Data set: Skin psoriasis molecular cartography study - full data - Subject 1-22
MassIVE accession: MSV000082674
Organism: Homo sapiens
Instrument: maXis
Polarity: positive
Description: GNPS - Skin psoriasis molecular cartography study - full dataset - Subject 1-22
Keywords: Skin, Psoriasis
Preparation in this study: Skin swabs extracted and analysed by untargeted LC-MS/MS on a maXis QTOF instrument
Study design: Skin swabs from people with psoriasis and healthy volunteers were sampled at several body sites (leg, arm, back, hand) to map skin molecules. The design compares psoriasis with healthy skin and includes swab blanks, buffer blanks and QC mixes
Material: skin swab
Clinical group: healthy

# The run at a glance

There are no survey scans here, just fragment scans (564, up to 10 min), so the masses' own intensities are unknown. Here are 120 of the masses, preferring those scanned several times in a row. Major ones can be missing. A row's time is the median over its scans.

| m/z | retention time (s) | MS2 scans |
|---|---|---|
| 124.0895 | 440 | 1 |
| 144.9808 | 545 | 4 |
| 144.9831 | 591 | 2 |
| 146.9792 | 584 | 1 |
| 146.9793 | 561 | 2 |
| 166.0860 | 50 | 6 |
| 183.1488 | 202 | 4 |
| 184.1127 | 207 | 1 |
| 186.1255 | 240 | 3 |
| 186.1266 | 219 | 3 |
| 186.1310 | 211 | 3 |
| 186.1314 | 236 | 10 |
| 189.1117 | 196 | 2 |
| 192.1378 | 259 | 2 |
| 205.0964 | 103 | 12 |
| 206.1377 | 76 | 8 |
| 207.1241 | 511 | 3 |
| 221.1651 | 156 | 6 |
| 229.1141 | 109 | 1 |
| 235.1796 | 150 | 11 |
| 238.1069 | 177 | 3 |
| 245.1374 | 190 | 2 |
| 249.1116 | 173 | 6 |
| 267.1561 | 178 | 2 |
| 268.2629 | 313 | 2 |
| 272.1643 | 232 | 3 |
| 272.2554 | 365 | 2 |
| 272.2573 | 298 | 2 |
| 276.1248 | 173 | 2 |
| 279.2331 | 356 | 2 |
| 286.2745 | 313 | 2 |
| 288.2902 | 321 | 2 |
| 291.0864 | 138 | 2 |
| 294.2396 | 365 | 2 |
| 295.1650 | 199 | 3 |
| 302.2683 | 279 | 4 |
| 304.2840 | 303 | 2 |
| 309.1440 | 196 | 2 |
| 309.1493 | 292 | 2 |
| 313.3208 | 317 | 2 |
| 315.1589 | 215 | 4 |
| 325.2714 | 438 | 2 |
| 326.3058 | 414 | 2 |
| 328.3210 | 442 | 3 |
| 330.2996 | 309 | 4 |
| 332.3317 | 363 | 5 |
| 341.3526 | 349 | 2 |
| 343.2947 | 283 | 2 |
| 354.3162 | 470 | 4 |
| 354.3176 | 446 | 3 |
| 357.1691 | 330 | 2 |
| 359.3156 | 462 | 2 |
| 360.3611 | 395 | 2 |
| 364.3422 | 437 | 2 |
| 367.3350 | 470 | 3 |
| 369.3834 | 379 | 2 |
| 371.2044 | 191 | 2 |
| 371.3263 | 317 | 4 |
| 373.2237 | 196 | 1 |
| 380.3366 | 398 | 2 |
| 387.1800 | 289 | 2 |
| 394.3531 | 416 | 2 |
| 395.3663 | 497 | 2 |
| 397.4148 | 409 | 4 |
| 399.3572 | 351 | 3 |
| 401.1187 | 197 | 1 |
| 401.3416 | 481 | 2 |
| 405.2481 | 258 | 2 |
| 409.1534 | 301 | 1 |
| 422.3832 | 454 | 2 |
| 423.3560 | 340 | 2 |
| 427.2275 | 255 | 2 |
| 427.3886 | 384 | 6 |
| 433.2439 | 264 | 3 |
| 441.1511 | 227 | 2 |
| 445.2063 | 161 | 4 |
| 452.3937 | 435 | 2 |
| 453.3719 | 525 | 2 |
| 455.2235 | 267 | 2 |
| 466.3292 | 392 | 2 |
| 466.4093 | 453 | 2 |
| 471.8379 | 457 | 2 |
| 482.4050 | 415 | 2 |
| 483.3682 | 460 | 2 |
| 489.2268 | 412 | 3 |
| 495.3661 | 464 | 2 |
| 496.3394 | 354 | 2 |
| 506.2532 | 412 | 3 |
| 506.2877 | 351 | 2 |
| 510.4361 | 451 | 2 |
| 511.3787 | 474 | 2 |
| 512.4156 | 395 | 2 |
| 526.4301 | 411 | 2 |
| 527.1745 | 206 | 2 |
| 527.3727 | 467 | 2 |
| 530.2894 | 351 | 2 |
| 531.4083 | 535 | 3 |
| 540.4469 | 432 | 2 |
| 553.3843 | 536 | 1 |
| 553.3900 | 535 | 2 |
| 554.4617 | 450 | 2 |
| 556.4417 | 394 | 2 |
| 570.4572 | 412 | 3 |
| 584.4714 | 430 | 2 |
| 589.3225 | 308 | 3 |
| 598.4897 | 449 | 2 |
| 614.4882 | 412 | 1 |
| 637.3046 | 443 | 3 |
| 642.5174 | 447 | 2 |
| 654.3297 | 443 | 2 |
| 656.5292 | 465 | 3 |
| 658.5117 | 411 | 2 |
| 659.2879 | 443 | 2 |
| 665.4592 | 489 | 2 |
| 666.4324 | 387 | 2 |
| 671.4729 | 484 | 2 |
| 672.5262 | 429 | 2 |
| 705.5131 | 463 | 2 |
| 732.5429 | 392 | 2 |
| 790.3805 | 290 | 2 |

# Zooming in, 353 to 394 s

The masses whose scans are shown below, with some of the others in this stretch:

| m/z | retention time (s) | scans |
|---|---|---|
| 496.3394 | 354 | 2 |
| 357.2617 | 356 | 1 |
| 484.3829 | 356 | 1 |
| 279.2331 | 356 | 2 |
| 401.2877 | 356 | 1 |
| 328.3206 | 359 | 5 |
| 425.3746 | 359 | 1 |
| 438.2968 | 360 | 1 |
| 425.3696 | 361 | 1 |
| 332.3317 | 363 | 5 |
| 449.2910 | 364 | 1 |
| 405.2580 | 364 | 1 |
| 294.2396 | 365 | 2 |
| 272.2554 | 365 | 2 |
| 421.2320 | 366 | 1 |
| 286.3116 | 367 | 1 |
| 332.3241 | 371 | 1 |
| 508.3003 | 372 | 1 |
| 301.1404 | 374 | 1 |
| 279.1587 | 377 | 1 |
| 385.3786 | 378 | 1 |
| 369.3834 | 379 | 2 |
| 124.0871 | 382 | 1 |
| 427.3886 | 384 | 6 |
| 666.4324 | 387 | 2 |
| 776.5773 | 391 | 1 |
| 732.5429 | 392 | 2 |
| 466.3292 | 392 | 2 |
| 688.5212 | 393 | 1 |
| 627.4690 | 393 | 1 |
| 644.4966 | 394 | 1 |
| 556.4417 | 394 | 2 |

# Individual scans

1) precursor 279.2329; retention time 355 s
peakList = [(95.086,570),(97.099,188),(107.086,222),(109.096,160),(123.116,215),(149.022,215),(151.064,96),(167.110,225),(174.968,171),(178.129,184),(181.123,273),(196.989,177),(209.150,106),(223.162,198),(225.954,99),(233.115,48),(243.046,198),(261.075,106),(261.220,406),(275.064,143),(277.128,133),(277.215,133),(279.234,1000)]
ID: Ion formula probably C18H31O2+.

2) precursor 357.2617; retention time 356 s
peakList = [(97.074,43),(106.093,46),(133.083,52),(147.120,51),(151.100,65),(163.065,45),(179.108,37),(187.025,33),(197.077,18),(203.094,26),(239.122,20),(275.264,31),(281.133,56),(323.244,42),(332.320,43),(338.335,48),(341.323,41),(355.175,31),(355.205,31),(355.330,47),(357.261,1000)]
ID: Composition C18H38NaO5+; not identified further. This ion alone may not settle the call.

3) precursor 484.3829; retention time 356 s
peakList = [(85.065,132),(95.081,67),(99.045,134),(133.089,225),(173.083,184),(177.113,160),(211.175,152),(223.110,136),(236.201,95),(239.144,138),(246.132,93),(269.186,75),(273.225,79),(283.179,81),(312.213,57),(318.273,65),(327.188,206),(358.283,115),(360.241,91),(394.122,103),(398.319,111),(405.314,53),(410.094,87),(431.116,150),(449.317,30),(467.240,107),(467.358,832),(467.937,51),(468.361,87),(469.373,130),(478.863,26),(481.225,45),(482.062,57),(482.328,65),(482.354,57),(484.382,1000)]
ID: Composition C24H54NO8+; not identified further. A better scan would help confirm this.

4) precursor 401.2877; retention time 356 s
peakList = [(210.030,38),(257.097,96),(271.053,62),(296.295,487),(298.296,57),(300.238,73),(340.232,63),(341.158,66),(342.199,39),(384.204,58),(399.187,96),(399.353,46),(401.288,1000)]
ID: Ion formula probably C20H42NaO6+. This ion alone may not settle the call.

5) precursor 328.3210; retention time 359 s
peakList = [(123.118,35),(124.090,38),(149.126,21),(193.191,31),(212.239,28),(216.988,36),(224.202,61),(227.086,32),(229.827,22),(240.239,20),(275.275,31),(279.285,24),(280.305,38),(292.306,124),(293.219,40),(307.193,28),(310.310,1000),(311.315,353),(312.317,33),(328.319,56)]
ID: Likely formula C20H41NO2 ([M+H]+, ion C20H42NO2+). (p = 0.71).
Ranked candidates for C20H41NO2 [M+H]+:
  10% N,N-Dimethylsphingosine, CCCCCCCCCCCCCC=CC(O)C(CO)N(C)C
  5% 2-(methylamino)nonadec-4-ene-1,3-diol, CCCCCCCCCCCCCCC=CC(O)C(CO)NC
  85% none of these
Peak assignments:
  m/z 328.319 precursor
  m/z 310.310 C20H40NO+ (loss of H2O)

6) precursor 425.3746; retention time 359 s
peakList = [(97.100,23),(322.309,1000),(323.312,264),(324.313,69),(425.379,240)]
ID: Tentatively CCCCCCCCC=CCCCCCCCC(=O)NCCC[N+](C)(C)CC(=O)[O-] or a related isomer (C25H48N2O3, [M+H]+). (p = 0.69).
Peak assignments:
  m/z 322.309 C21H40NO+

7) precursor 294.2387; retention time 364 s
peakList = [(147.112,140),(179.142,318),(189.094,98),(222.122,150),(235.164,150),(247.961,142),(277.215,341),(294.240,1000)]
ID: Composition C16H33NNaO2+; not identified further. This ion alone may not settle the call.

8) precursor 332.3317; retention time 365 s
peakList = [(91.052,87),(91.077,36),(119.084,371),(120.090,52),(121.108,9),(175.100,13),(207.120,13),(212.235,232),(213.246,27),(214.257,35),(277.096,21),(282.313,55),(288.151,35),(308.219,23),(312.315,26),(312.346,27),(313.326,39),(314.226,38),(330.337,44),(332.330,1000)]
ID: Composition C23H42N+; not identified further. A better scan would help confirm this.

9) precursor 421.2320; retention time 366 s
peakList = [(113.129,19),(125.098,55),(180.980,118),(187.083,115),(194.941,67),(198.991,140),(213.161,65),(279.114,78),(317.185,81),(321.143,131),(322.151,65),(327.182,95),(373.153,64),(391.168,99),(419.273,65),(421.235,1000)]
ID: Composition C18H39NaO7P+; not identified further. A better scan would help confirm this.

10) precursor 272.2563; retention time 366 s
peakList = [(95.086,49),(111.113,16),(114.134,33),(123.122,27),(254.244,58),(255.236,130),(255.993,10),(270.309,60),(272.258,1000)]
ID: Ion formula probably C16H34NO2+. A better scan would help confirm this.

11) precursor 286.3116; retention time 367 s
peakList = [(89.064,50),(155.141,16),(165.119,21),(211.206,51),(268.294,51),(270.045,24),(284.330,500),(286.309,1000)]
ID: Composition C18H40NO+; not identified further. A better scan would help confirm this.

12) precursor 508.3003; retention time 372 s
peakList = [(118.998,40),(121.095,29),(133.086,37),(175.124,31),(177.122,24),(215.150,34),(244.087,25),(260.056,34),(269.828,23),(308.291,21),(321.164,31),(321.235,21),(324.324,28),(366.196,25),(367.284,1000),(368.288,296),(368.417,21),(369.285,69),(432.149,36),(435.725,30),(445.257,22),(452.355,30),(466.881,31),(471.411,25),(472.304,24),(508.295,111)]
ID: Ion formula probably C24H47NO8P+. (p = 0.75). Likely class: Glycerophospholipids.
Peak assignments:
  m/z 367.284 C22H39O4+

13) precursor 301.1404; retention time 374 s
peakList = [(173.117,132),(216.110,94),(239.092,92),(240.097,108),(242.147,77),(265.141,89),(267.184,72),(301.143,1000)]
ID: Ion formula probably C16H22NaO4+.

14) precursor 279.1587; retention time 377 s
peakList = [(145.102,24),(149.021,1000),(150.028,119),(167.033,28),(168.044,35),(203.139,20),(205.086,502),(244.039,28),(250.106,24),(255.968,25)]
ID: Composition C16H23O4+; not identified further. A better scan would help confirm this. Much of the strong signal is not assigned to this ion.

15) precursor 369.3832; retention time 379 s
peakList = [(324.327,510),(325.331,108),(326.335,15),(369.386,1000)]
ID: Likely formula C23H48N2O ([M+H]+, ion C23H49N2O+). A better scan would help confirm this. (p = 0.81).
Ranked candidates for C23H48N2O [M+H]+:
  31% Stearamidopropyl dimethylamine, CCCCCCCCCCCCCCCCCC(=O)NCCCN(C)C
  15% N-[3-(dimethylamino)propyl]-16-methylheptadecanamide, CC(C)CCCCCCCCCCCCCCC(=O)NCCCN(C)C
  54% none of these
Peak assignments:
  m/z 369.386 precursor
  m/z 324.327 C21H42NO+ (loss of C2H7N)

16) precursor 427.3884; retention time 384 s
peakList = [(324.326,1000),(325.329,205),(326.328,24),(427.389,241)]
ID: Tentatively carboxymethyl-dimethyl-[3-(octadecanoylamino)propyl]azanium, CCCCCCCCCCCCCCCCCC(=O)NCCC[N+](C)(C)CC(=O)[O-] or a related isomer (C25H50N2O3, [M+H]+). (p = 0.69).
Peak assignments:
  m/z 427.389 precursor
  m/z 324.326 C21H42NO+

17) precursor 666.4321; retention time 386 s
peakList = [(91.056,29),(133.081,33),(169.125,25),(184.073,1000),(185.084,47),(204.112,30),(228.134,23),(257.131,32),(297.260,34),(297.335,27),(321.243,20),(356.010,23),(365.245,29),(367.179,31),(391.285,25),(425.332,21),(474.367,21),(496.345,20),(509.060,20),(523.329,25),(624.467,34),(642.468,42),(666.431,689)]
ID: Ion formula probably C33H65NO10P+. (p = 0.59). Likely class: Glycerophospholipids.
Peak assignments:
  m/z 666.431 precursor
  m/z 184.073 C5H15NO4P+

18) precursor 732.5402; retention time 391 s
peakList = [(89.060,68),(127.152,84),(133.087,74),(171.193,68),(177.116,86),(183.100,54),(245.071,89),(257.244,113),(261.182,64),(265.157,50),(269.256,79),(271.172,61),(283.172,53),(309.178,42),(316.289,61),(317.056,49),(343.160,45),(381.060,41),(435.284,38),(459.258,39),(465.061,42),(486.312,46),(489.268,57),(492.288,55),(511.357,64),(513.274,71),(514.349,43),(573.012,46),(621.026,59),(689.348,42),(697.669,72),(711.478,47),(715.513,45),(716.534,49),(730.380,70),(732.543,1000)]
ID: Ion formula probably C36H78NO13+. A better scan would help confirm this.

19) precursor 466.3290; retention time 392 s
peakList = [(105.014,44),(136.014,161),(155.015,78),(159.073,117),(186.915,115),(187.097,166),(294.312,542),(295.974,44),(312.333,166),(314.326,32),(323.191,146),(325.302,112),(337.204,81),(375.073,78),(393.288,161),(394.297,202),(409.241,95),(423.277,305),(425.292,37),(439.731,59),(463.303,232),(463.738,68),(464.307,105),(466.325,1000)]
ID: Composition C23H49NO6P+; not identified further. A better scan would help confirm this.

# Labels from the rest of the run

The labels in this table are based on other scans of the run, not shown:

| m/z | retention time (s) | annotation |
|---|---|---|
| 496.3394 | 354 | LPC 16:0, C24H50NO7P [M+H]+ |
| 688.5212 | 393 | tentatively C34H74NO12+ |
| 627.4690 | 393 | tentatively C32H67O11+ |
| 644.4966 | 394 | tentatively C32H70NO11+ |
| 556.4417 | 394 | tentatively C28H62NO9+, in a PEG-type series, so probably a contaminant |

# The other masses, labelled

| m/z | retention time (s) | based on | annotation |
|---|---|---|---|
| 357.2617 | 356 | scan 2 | probably C18H38NaO5+ |
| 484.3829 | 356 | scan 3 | probably C24H54NO8+ |
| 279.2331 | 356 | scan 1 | tentatively C18H31O2+ |
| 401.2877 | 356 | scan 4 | tentatively C20H42NaO6+ |
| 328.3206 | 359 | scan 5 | probably C20H41NO2 [M+H]+ |
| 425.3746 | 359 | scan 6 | tentatively CCCCCCCCC=CCCCCCCCC(=O)NCCC[N+](C)(C)CC(=O)[O-] or an isomer, C25H48N2O3 [M+H]+, usually a lab contaminant |
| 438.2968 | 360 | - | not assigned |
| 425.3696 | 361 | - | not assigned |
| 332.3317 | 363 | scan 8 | probably C23H42N+ |
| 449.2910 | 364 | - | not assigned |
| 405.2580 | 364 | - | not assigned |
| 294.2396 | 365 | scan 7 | probably C16H33NNaO2+ |
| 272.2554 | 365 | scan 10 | tentatively C16H34NO2+ |
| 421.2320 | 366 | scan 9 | probably C18H39NaO7P+ |
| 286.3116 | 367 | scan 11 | probably C18H40NO+ |
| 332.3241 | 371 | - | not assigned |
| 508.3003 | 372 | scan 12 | tentatively C24H47NO8P+ |
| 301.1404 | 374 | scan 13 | tentatively C16H22NaO4+ |
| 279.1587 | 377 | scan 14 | probably C16H23O4+ (the spectrum may be mixed) |
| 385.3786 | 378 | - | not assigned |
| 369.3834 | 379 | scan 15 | probably C23H48N2O [M+H]+ |
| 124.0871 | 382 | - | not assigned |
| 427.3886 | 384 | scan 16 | tentatively carboxymethyl-dimethyl-[3-(octadecanoylamino)propyl]azanium or an isomer, C25H50N2O3 [M+H]+, usually a lab contaminant |
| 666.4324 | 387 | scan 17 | tentatively C33H65NO10P+ |
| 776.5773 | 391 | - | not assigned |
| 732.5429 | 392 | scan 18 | tentatively C36H78NO13+ |
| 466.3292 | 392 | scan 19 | probably C23H49NO6P+ |